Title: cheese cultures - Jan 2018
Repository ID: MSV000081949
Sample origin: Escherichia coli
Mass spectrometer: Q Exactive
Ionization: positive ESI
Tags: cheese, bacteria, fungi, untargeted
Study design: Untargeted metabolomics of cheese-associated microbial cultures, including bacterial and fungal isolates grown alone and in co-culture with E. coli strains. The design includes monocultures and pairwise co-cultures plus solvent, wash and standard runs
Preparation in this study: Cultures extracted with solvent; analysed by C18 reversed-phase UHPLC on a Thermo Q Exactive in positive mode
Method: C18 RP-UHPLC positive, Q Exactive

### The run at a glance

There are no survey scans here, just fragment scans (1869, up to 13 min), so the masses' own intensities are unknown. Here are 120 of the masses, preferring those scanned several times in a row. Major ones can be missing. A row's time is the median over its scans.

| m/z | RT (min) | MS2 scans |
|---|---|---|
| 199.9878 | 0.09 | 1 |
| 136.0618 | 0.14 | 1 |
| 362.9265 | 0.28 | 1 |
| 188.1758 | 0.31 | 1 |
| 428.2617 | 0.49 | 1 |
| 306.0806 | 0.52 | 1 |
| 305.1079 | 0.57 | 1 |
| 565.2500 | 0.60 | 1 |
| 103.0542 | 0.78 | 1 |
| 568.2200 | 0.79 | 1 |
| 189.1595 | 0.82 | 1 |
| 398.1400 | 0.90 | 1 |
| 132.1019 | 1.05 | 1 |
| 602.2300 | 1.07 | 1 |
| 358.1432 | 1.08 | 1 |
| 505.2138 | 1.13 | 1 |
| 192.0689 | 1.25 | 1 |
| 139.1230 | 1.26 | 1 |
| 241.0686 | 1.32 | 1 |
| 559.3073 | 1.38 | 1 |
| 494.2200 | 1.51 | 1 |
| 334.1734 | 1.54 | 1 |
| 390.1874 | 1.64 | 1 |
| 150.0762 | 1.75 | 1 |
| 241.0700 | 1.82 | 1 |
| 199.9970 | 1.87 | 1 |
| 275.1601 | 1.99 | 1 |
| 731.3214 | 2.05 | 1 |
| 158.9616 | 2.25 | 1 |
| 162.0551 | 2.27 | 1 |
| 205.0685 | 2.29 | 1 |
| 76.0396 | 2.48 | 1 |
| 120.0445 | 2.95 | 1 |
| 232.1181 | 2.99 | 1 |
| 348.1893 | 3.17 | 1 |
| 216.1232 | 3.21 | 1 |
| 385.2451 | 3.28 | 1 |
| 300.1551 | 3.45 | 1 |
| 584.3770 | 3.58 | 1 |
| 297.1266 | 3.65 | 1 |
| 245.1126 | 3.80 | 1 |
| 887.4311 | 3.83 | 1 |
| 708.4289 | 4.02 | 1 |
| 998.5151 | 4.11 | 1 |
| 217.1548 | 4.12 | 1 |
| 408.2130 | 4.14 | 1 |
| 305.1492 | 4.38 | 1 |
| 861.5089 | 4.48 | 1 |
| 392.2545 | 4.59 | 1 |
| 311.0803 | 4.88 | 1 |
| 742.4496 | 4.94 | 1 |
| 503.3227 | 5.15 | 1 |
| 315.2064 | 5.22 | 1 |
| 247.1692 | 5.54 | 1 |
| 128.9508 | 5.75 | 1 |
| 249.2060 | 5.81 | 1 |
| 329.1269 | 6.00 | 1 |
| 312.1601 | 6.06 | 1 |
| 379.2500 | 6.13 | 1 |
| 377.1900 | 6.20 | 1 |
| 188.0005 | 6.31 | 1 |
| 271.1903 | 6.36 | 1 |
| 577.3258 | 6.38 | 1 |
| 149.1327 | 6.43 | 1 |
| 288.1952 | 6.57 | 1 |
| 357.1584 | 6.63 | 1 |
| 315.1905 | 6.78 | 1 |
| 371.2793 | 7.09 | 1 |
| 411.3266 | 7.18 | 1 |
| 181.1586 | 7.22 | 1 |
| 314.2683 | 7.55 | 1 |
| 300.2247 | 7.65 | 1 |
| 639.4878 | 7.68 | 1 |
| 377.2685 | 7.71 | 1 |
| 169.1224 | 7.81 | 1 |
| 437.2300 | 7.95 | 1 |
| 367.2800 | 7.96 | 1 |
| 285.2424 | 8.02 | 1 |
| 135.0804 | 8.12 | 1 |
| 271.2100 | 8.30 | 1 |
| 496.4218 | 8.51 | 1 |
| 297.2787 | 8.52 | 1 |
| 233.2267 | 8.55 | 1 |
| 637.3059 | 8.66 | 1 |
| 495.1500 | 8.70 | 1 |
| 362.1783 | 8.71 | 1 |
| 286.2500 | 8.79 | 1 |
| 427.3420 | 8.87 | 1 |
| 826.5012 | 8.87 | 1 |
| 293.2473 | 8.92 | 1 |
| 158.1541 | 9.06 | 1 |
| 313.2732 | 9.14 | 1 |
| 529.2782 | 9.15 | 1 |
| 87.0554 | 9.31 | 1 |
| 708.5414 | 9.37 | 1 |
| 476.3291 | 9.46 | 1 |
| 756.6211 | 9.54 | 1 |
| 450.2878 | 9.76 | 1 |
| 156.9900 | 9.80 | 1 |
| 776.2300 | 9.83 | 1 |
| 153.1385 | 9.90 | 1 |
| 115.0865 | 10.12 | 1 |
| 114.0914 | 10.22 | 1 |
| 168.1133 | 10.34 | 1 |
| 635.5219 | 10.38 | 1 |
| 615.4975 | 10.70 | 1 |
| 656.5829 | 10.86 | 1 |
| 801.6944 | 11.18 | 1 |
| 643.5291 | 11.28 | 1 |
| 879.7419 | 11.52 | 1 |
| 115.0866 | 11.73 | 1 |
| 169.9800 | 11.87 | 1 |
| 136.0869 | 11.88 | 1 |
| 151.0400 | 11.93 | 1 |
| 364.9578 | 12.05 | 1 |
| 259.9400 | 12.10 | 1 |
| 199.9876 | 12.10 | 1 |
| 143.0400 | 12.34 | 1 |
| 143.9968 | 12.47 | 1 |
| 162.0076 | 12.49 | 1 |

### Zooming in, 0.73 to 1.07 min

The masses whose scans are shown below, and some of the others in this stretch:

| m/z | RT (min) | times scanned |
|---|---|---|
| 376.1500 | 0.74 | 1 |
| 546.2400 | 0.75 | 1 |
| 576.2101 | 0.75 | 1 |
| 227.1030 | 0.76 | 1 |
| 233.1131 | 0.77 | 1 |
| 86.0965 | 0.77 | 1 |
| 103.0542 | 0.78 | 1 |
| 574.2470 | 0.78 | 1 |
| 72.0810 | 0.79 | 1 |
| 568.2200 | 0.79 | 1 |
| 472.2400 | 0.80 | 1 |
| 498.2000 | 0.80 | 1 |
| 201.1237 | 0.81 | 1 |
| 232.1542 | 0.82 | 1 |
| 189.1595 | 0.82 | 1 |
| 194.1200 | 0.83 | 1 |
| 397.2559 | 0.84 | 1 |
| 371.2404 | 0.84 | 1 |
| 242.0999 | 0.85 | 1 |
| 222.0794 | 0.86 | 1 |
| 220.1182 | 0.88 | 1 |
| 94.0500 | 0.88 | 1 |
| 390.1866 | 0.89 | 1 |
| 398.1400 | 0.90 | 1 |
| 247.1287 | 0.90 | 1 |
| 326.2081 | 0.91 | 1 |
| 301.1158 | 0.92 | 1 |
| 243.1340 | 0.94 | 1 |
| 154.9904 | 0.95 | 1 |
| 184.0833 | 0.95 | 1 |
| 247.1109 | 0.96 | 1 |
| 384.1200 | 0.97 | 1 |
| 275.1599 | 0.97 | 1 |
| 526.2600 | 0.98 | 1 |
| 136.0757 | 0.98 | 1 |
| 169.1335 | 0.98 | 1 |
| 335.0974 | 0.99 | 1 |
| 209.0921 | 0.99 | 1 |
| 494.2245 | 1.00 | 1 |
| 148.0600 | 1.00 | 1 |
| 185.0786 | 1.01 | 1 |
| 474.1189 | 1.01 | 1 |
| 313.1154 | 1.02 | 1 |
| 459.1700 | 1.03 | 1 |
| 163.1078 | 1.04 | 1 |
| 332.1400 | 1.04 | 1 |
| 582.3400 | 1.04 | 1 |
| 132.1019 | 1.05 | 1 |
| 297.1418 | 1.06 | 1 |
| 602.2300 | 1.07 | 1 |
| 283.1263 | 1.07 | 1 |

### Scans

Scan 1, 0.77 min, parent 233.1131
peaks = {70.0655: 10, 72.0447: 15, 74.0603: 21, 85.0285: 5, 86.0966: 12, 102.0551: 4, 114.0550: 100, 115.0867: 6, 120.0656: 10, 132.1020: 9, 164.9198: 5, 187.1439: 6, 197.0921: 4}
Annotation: Likely formula C9H16N2O5 ([M+H]+, ion C9H17N2O5+).
Structure candidates for C9H16N2O5 [M+H]+, most likely first: 2-(3-acetamidopropanoylamino)-3-hydroxybutanoic acid, CC(=O)NCCC(=O)NC(C(=O)O)C(C)O (0.49); not listed (0.51)
Annotated peaks: 132.1020 = C6H14NO2+; 120.0656 = C4H10NO3+; 115.0867 = C5H11N2O+; 114.0550 = C5H8NO2+; 102.0551 = C4H8NO2+; 86.0966 = C5H12N+; 85.0285 = C4H5O2+; 74.0603 = C3H8NO+; 72.0447 = C3H6NO+; 70.0655 = C4H8N+

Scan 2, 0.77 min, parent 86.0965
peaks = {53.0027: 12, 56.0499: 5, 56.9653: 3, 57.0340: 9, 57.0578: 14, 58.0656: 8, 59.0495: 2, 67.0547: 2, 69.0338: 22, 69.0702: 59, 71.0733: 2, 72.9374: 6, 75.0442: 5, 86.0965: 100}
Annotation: Likely formula C5H11N ([M+H]+, ion C5H12N+).
Structure candidates for C5H11N [M+H]+, most likely first: Piperidine, C1CCNCC1 (0.08); pentan-2-imine, CCCC(C)=N (0.04); 2-Methylpyrrolidine, CC1CCCN1 (0.03); not listed (0.85)
Annotated peaks: 86.0965 = C5H12N+ (precursor); 69.0702 = C5H9+; 58.0656 = C3H8N+; 56.0499 = C3H6N+

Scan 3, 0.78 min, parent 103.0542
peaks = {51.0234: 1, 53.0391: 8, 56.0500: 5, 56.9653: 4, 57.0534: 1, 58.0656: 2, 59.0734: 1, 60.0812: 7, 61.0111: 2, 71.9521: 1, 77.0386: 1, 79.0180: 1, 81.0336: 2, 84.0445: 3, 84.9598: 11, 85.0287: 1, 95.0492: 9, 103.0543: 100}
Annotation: Ion formula C8H7+; adduct and structure open.

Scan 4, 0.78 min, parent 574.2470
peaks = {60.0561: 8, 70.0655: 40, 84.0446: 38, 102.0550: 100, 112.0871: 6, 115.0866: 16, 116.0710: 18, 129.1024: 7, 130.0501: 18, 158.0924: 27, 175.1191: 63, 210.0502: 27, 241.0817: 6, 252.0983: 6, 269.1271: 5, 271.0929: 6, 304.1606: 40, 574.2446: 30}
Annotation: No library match. No confident formula. Small ions: 158.0924 C6H12N3O2+, 130.0501 C5H8NO3+, 129.1024 C6H13N2O+, 116.0710 C5H10NO2+, 115.0866 C5H11N2O+, 112.0871 C5H10N3+, 102.0550 C4H8NO2+, 84.0446 C4H6NO+, 70.0655 C4H8N+. Often a marker: 84.0446 (glutamate or glutamine fragment), 70.0655 (proline immonium); isomers are possible.

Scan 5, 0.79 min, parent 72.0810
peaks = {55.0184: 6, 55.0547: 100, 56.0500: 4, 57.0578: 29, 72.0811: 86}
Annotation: Ion formula probably C4H10N+.
Annotated peaks: 72.0811 = C4H10N+ (precursor); 55.0547 = C4H7+

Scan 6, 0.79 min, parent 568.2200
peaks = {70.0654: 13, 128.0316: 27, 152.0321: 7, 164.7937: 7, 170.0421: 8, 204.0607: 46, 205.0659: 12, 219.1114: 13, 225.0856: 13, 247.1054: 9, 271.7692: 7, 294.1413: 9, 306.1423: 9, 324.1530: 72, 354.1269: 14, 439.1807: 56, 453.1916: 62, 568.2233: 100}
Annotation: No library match. No confident formula. Small ions: 70.0654 C4H8N+. Often a marker: 70.0654 (proline immonium); isomers are possible.

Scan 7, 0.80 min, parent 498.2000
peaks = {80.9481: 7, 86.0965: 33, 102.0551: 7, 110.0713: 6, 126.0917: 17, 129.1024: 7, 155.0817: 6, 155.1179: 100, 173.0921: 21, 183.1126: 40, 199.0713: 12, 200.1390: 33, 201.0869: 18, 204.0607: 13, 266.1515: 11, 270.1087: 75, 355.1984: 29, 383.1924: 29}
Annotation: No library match. No confident formula. Small ions: 173.0921 C7H13N2O3+, 155.1179 C8H15N2O+, 155.0817 C7H11N2O2+, 129.1024 C6H13N2O+, 126.0917 C7H12NO+, 110.0713 C5H8N3+, 102.0551 C4H8NO2+, 86.0965 C5H12N+. Often a marker: 86.0965 (leucine or isoleucine immonium); isomers are possible.

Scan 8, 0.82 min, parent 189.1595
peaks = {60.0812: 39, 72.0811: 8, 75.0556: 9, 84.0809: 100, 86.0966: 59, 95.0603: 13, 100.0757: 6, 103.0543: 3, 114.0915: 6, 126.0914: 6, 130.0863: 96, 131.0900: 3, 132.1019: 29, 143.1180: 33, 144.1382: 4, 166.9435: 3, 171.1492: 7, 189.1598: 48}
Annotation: Ion formula C9H21N2O2+; adduct and structure open.
Annotated peaks: 189.1598 = C9H21N2O2+ (precursor); 171.1492 = C9H19N2O+; 143.1180 = C7H15N2O+; 132.1019 = C6H14NO2+; 130.0863 = C6H12NO2+; 126.0914 = C7H12NO+; 114.0915 = C6H12NO+; 100.0757 = C5H10NO+; 95.0603 = C5H7N2+; 86.0966 = C5H12N+; 84.0809 = C5H10N+; 75.0556 = C2H7N2O+; 72.0811 = C4H10N+; 60.0812 = C3H10N+

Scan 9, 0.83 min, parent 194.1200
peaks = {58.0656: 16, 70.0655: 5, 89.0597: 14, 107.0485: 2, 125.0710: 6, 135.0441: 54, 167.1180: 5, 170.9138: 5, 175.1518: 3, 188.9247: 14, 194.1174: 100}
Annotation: Likely formula C11H15NO2 ([M+H]+, ion C11H16NO2+).
Structure candidates for C11H15NO2 [M+H]+, most likely first: Butyl 4-aminobenzoate, CCCCOC(=O)c1ccc(N)cc1 (0.16); pentyl pyridine-4-carboxylate, CCCCCOC(=O)c1ccncc1 (0.07); not listed (0.77)
Annotated peaks: 194.1174 = C11H16NO2+ (precursor); 135.0441 = C8H7O2+; 70.0655 = C4H8N+; 58.0656 = C3H8N+

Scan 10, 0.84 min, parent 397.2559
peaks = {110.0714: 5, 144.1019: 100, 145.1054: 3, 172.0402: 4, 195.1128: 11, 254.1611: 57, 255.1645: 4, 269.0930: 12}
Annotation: Ion formula probably C18H33N6O4+.
Annotated peaks: 254.1611 = C11H20N5O2+; 195.1128 = C10H15N2O2+; 144.1019 = C7H14NO2+; 110.0714 = C5H8N3+

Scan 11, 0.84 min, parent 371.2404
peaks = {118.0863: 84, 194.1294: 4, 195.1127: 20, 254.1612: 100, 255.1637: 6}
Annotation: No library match. No confident formula. Small ions: 118.0863 C5H12NO2+.

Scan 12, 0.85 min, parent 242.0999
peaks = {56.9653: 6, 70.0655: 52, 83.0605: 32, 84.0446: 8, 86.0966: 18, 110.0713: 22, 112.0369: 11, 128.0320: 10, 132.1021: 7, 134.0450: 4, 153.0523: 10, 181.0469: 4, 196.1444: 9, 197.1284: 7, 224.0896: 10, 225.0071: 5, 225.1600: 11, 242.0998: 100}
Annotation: Tentatively pantothenic acid, CC(C)(CO)C(O)C(=O)NCCC(=O)O (C9H17NO5, [M+Na]+). This scan alone may not settle the call.
Structure candidates for C9H17NO5 [M+Na]+, most likely first: pantothenic acid, CC(C)(CO)C(O)C(=O)NCCC(=O)O (0.61); not listed (0.39)
Annotated peaks: 242.0998 = C9H17NNaO5+ (precursor); 224.0896 = C9H15NNaO4+; 181.0469 = C7H10NaO4+; 153.0523 = C6H10NaO3+; 134.0450 = C4H8NO4+; 132.1021 = C6H14NO2+; 128.0320 = C3H7NNaO3+; 112.0369 = C3H7NNaO2+; 86.0966 = C5H12N+; 84.0446 = C4H6NO+; 70.0655 = C4H8N+

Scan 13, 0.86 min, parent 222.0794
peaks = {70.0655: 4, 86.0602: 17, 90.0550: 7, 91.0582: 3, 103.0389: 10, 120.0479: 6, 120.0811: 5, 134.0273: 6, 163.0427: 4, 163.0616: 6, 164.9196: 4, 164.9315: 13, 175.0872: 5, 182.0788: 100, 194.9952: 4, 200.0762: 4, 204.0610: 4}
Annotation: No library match. No confident formula. Small ions: 120.0811 C8H10N+, 103.0389 C4H7O3+, 90.0550 C3H8NO2+, 86.0602 C4H8NO+.

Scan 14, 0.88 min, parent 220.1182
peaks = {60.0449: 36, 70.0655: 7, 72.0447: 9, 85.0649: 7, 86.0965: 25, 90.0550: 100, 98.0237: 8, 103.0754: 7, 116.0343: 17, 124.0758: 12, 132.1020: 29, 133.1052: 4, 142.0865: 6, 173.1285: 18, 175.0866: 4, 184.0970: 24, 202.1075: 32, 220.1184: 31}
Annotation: Comes out with scan 12, and together they fit one molecule, C9H17NO5, as [M+Na]+ there and [M+H]+ here. Formula C9H17NO5, ion [M+H]+. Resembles pantothenic acid (CC(C)(CO)C(O)C(=O)NCCC(=O)O) but not peak for peak; possibly an isomer.
Annotated peaks: 220.1184 = C9H18NO5+ (precursor); 202.1075 = C9H16NO4+; 184.0970 = C9H14NO3+; 142.0865 = C7H12NO2+; 124.0758 = C7H10NO+; 116.0343 = C4H6NO3+; 103.0754 = C5H11O2+; 98.0237 = C4H4NO2+; 90.0550 = C3H8NO2+; 86.0965 = C5H12N+; 85.0649 = C5H9O+; 72.0447 = C3H6NO+

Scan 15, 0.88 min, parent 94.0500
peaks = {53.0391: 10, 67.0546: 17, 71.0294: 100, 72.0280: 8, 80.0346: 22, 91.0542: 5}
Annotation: Ion formula probably C2H8NO3+. Another ion of the same compound would help confirm this. Some main peaks are unassigned, so the spectrum may be mixed.

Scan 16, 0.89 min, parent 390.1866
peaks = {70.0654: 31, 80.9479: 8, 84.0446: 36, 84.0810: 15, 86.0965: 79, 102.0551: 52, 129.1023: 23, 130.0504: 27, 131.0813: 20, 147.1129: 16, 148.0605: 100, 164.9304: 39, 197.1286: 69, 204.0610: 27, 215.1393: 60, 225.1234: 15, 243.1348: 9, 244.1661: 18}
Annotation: [M+H]+ of C16H27N3O8; a weak lead is Glu-Leu-Glu, CC(C)CC(NC(=O)C(N)CCC(=O)O)C(=O)NC(CCC(=O)O)C(=O)O or something close to it.
Annotated peaks: 244.1661 = C11H22N3O3+; 243.1348 = C11H19N2O4+; 225.1234 = C11H17N2O3+; 215.1393 = C10H19N2O3+; 204.0610 = C6H10N3O5+; 197.1286 = C10H17N2O2+; 148.0605 = C5H10NO4+; 147.1129 = C6H15N2O2+; 131.0813 = C5H11N2O2+; 130.0504 = C5H8NO3+; 129.1023 = C6H13N2O+; 102.0551 = C4H8NO2+; 86.0965 = C5H12N+; 84.0810 = C5H10N+; 84.0446 = C4H6NO+; 70.0654 = C4H8N+

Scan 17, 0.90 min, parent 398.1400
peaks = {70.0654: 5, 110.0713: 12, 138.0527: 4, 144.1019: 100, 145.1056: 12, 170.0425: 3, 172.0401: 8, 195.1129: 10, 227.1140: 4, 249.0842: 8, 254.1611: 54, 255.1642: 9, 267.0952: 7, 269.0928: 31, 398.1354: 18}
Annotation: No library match. No confident formula. Small ions: 144.1019 C7H14NO2+, 110.0713 C5H8N3+, 70.0654 C4H8N+.

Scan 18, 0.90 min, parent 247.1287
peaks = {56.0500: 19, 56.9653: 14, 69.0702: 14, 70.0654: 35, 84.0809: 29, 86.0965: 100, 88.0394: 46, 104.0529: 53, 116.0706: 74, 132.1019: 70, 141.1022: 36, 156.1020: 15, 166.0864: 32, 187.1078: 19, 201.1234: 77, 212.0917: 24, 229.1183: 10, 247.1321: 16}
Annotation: [M+H]+ of C10H18N2O5; a weak lead is Asp-Ile, CCC(C)C(NC(=O)C(N)CC(=O)O)C(=O)O or something close to it. Class: Carboxylic acids and derivatives.
Annotated peaks: 229.1183 = C10H17N2O4+; 212.0917 = C10H14NO4+; 201.1234 = C9H17N2O3+; 187.1078 = C8H15N2O3+; 166.0864 = C9H12NO2+; 156.1020 = C8H14NO2+; 141.1022 = C7H13N2O+; 132.1019 = C6H14NO2+; 116.0706 = C5H10NO2+; 88.0394 = C3H6NO2+; 86.0965 = C5H12N+; 84.0809 = C5H10N+; 70.0654 = C4H8N+; 69.0702 = C5H9+; 56.0500 = C3H6N+

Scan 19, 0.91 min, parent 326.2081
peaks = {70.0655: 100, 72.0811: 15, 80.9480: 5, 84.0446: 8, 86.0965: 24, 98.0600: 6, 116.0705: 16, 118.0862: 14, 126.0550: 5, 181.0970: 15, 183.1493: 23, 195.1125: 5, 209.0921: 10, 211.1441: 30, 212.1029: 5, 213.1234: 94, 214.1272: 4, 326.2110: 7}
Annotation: [M+H]+ of C16H27N3O4; a weak lead is Ile-Pro-Pro, CCC(C)C(N)C(=O)N1CCCC1C(=O)N1CCCC1C(=O)O or something close to it.
Annotated peaks: 326.2110 = C16H28N3O4+ (precursor); 213.1234 = C10H17N2O3+; 212.1029 = C9H14N3O3+; 211.1441 = C11H19N2O2+; 209.0921 = C10H13N2O3+; 195.1125 = C10H15N2O2+; 183.1493 = C10H19N2O+; 181.0970 = C9H13N2O2+; 126.0550 = C6H8NO2+; 118.0862 = C5H12NO2+; 116.0705 = C5H10NO2+; 98.0600 = C5H8NO+; 86.0965 = C5H12N+; 84.0446 = C4H6NO+; 72.0811 = C4H10N+; 70.0655 = C4H8N+

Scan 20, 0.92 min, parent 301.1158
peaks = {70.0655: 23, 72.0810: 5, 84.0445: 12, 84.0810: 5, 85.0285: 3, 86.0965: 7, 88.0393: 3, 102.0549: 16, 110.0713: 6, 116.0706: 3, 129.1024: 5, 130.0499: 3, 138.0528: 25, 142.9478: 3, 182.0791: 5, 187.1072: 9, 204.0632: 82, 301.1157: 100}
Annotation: Likely formula C14H18N2O4 ([M+Na]+, ion C14H18N2NaO4+). Class: Carboxylic acids and derivatives.
Structure candidates for C14H18N2O4 [M+Na]+, most likely first: prolyltyrosine, O=C(O)C(Cc1ccc(O)cc1)NC(=O)C1CCCN1 (0.15); not listed (0.85)
Annotated peaks: 301.1157 = C14H18N2NaO4+ (precursor); 204.0632 = C9H11NNaO3+; 187.1072 = C8H15N2O3+; 182.0791 = C7H13NNaO3+; 138.0528 = C5H9NNaO2+; 129.1024 = C6H13N2O+; 102.0549 = C4H8NO2+; 86.0965 = C5H12N+; 84.0810 = C5H10N+; 84.0445 = C4H6NO+; 72.0810 = C4H10N+; 70.0655 = C4H8N+

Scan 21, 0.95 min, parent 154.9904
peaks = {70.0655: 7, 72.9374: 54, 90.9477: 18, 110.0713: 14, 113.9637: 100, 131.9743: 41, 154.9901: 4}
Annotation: Likely inorganic or metal-containing ion.

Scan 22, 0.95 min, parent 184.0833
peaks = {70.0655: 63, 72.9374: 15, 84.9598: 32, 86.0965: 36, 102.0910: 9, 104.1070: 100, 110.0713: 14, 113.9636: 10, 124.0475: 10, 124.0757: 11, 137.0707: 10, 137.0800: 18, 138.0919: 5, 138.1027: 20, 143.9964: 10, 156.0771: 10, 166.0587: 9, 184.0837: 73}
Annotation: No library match. No confident formula. Small ions: 156.0771 C6H10N3O2+, 138.0919 C8H12NO+, 124.0757 C7H10NO+, 110.0713 C5H8N3+, 104.1070 C5H14NO+. Often a marker: 104.1070 (choline); isomers are possible.

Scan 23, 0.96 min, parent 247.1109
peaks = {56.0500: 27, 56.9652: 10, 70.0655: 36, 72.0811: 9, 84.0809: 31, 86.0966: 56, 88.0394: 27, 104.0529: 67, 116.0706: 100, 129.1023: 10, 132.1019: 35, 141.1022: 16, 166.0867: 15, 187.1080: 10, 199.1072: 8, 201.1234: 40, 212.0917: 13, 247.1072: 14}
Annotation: [M+H]+ of C10H18N2O3S; a weak lead is Methionylproline, CSCCC(N)C(=O)N1CCCC1C(=O)O or something close to it. Class: Carboxylic acids and derivatives.
Annotated peaks: 201.1234 = C9H17N2O3+; 199.1072 = C9H15N2O3+; 187.1080 = C8H15N2O3+; 166.0867 = C9H12NO2+; 141.1022 = C7H13N2O+; 132.1019 = C6H14NO2+; 129.1023 = C6H13N2O+; 116.0706 = C5H10NO2+; 104.0529 = C4H10NS+; 88.0394 = C3H6NO2+; 86.0966 = C5H12N+; 84.0809 = C5H10N+; 72.0811 = C4H10N+; 70.0655 = C4H8N+; 56.0500 = C3H6N+

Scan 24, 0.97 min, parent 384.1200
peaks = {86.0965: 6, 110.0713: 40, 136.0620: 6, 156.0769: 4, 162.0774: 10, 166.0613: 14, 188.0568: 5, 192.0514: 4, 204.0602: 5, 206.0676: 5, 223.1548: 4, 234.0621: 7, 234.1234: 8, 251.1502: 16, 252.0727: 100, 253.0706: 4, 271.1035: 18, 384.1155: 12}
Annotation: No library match. No confident formula. Small ions: 162.0774 C7H8N5+, 136.0620 C5H6N5+, 110.0713 C5H8N3+, 86.0965 C5H12N+. Often a marker: 110.0713 (histidine immonium); isomers are possible.

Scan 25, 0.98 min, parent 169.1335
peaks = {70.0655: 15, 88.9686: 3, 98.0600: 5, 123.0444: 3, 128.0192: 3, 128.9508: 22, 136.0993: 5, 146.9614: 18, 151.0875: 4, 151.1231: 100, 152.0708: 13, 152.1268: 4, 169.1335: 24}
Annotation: Ion formula probably C9H17N2O+. Possibly formed in the source.
Annotated peaks: 169.1335 = C9H17N2O+ (precursor); 151.1231 = C9H15N2+; 98.0600 = C5H8NO+; 70.0655 = C4H8N+

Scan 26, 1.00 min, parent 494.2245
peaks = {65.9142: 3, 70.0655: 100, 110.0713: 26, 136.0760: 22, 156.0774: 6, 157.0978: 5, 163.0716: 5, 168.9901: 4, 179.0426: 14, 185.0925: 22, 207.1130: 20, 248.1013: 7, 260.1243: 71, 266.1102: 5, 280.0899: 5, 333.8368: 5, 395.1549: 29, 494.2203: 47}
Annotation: [M+H]+ of C22H31N5O8; a weak lead is CC(NC(=O)CNC(=O)C(CO)NC(=O)C1CCCN1C(=O)C(N)Cc1ccc(O)cc1)C(=O)O or something close to it. This scan alone may not settle the call.
Annotated peaks: 494.2203 = C22H32N5O8+ (precursor); 395.1549 = C17H23N4O7+; 280.0899 = C7H14N5O7+; 266.1102 = C7H16N5O6+; 260.1243 = C10H18N3O5+; 207.1130 = C11H15N2O2+; 185.0925 = C8H13N2O3+; 163.0716 = C5H11N2O4+; 157.0978 = C7H13N2O2+; 156.0774 = C6H10N3O2+; 136.0760 = C8H10NO+; 110.0713 = C5H8N3+; 70.0655 = C4H8N+

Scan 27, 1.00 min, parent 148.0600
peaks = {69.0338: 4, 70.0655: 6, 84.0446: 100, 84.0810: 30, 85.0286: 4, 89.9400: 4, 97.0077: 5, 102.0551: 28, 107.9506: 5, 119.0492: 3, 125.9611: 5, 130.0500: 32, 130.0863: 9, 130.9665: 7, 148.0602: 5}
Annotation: Likely glutamic acid, NC(CCC(=O)O)C(=O)O or a close isomer (C5H9NO4, [M+H]+).
Structure candidates for C5H9NO4 [M+H]+, most likely first: glutamic acid, NC(CCC(=O)O)C(=O)O (0.45); not listed (0.55)
Annotated peaks: 148.0602 = C5H10NO4+ (precursor); 130.0500 = C5H8NO3+; 102.0551 = C4H8NO2+; 85.0286 = C4H5O2+; 84.0446 = C4H6NO+; 70.0655 = C4H8N+

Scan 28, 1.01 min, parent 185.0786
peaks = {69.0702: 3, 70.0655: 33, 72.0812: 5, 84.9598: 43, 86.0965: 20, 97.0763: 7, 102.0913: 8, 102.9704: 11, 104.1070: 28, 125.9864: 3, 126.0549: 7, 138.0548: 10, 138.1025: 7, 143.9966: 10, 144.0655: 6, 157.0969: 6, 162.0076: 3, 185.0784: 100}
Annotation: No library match. No confident formula. Small ions: 144.0655 C6H10NO3+, 138.0548 C7H8NO2+, 126.0549 C6H8NO2+, 69.0702 C5H9+.

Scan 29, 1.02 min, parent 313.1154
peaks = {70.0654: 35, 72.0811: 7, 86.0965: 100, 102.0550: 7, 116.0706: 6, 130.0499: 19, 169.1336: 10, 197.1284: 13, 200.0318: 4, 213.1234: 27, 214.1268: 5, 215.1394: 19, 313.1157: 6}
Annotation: Likely formula C12H22N2O5 ([M+K]+, ion C12H22KN2O5+). Another ion of the same compound would help confirm this.
Annotated peaks: 313.1157 = C12H22KN2O5+ (precursor); 215.1394 = C10H19N2O3+; 213.1234 = C10H17N2O3+; 197.1284 = C10H17N2O2+; 169.1336 = C9H17N2O+; 130.0499 = C5H8NO3+; 116.0706 = C5H10NO2+; 102.0550 = C4H8NO2+; 86.0965 = C5H12N+; 72.0811 = C4H10N+; 70.0654 = C4H8N+

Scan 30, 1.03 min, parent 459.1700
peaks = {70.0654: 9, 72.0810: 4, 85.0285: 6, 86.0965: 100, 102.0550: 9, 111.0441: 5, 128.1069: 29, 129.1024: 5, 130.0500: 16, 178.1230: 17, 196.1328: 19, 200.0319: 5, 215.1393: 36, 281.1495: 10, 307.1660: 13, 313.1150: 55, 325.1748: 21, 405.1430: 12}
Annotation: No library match. No confident formula. Small ions: 130.0500 C5H8NO3+, 129.1024 C6H13N2O+, 128.1069 C7H14NO+, 102.0550 C4H8NO2+, 86.0965 C5H12N+, 85.0285 C4H5O2+, 70.0654 C4H8N+. Often a marker: 86.0965 (leucine or isoleucine immonium); isomers are possible.

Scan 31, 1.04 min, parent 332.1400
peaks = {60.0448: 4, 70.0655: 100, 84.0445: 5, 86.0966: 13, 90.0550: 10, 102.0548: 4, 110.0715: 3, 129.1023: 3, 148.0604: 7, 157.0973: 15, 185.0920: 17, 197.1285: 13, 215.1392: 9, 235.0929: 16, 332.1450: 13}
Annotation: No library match. Candidate ion formulas, none certain: C17H19FN3O3+ 0.08. Small ions: 157.0973 C7H13N2O2+, 90.0550 C3H8NO2+, 86.0966 C5H12N+, 84.0445 C4H6NO+, 70.0655 C4H8N+. Often a marker: 70.0655 (proline immonium); isomers are possible.

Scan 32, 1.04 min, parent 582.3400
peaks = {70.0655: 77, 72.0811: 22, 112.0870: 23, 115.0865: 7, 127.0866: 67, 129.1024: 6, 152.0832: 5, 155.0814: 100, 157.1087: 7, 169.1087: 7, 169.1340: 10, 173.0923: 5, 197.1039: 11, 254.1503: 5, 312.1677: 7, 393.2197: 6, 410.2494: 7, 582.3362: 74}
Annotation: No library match. No confident formula. Small ions: 173.0923 C7H13N2O3+, 169.1340 C9H17N2O+, 169.1087 C7H13N4O+, 157.1087 C6H13N4O+, 155.0814 C7H11N2O2+, 129.1024 C6H13N2O+, 127.0866 C6H11N2O+, 115.0865 C5H11N2O+, 112.0870 C5H10N3+, 72.0811 C4H10N+, 70.0655 C4H8N+. Often a marker: 70.0655 (proline immonium); isomers are possible.

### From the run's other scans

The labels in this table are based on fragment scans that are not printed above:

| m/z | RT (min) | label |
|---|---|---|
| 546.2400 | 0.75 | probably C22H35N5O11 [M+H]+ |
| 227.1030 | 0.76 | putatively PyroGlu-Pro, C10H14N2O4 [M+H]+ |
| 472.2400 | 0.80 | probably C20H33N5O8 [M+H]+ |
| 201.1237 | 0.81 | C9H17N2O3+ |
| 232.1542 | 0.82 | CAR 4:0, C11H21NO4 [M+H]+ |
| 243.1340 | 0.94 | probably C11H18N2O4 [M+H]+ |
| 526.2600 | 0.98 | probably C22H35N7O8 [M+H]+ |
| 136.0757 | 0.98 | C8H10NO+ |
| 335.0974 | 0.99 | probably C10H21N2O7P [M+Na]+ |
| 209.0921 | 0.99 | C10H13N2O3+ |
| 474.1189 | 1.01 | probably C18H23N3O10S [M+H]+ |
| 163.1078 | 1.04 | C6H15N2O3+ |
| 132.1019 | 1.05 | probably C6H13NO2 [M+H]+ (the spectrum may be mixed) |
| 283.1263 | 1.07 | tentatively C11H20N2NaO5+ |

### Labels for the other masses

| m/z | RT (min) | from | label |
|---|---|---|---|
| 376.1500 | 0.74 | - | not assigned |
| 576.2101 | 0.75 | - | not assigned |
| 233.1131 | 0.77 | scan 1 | probably C9H16N2O5 [M+H]+ |
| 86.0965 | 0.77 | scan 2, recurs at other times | probably C5H11N [M+H]+ (perhaps background, or a peak's tail) |
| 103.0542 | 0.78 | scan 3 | probably C8H7+ |
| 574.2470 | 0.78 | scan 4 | not assigned |
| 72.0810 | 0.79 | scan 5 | tentatively C4H10N+ |
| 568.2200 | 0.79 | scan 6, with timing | probably [M+Na]+ of the molecule that gives 546.2400 (C22H35N5O11) |
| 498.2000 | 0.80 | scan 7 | not assigned |
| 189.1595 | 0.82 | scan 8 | C9H21N2O2+ |
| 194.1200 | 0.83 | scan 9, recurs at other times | probably C11H15NO2 [M+H]+ (perhaps background, or a peak's tail) |
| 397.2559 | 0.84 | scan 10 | tentatively C18H33N6O4+ |
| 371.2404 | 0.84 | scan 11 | not assigned |
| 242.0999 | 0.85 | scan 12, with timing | probably [M+Na]+ of the molecule that gives 220.1182 (tentatively pantothenic acid or an isomer) |
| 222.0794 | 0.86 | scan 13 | not assigned |
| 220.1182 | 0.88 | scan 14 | tentatively pantothenic acid or an isomer, C9H17NO5 [M+H]+ |
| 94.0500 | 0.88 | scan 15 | tentatively C2H8NO3+ (the spectrum may be mixed) |
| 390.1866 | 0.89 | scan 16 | tentatively Glu-Leu-Glu or an isomer, C16H27N3O8 [M+H]+ |
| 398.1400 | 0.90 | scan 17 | not assigned |
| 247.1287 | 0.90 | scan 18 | tentatively Asp-Ile or an isomer, C10H18N2O5 [M+H]+ |
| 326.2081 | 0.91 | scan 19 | tentatively Ile-Pro-Pro or an isomer, C16H27N3O4 [M+H]+ |
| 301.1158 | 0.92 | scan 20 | probably C14H18N2O4 [M+Na]+ |
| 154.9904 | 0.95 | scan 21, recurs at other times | probably an inorganic or metal-containing ion (perhaps background, or a peak's tail) |
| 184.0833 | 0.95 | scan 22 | not assigned |
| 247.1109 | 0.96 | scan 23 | tentatively Methionylproline or an isomer, C10H18N2O3S [M+H]+ |
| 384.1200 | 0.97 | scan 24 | not assigned |
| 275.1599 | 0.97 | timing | probably [M+H]+ of the molecule that gives 313.1154 (C12H22N2O5) |
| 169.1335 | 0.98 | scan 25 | tentatively C9H17N2O+ |
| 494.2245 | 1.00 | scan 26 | tentatively CC(NC(=O)CNC(=O)C(CO)NC(=O)C1CCCN1C(=O)C(N)Cc1ccc(O)cc1)C(=O)O or an isomer, C22H31N5O8 [M+H]+ |
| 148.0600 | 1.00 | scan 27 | likely glutamic acid or an isomer, C5H9NO4 [M+H]+ |
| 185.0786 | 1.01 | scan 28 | not assigned |
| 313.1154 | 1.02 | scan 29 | probably C12H22N2O5 [M+K]+ |
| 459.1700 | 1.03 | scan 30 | not assigned |
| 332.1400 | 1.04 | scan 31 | not assigned |
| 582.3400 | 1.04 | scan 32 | not assigned |
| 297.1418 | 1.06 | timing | probably [M+Na]+ of the molecule that gives 313.1154 (C12H22N2O5) |
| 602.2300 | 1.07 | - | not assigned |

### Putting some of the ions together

- At 0.75 min, 2 masses probably come from one molecule, C22H35N5O11: 546.2400 [M+H]+ and 568.2200 [M+Na]+.
- At 0.88 min, 2 masses probably come from one molecule, tentatively pantothenic acid or an isomer (C9H17NO5): 220.1182 [M+H]+ and 242.0999 [M+Na]+.
- At 1.02 min, 3 masses probably come from one molecule, C12H22N2O5: 313.1154 [M+K]+, 275.1599 [M+H]+ and 297.1418 [M+Na]+.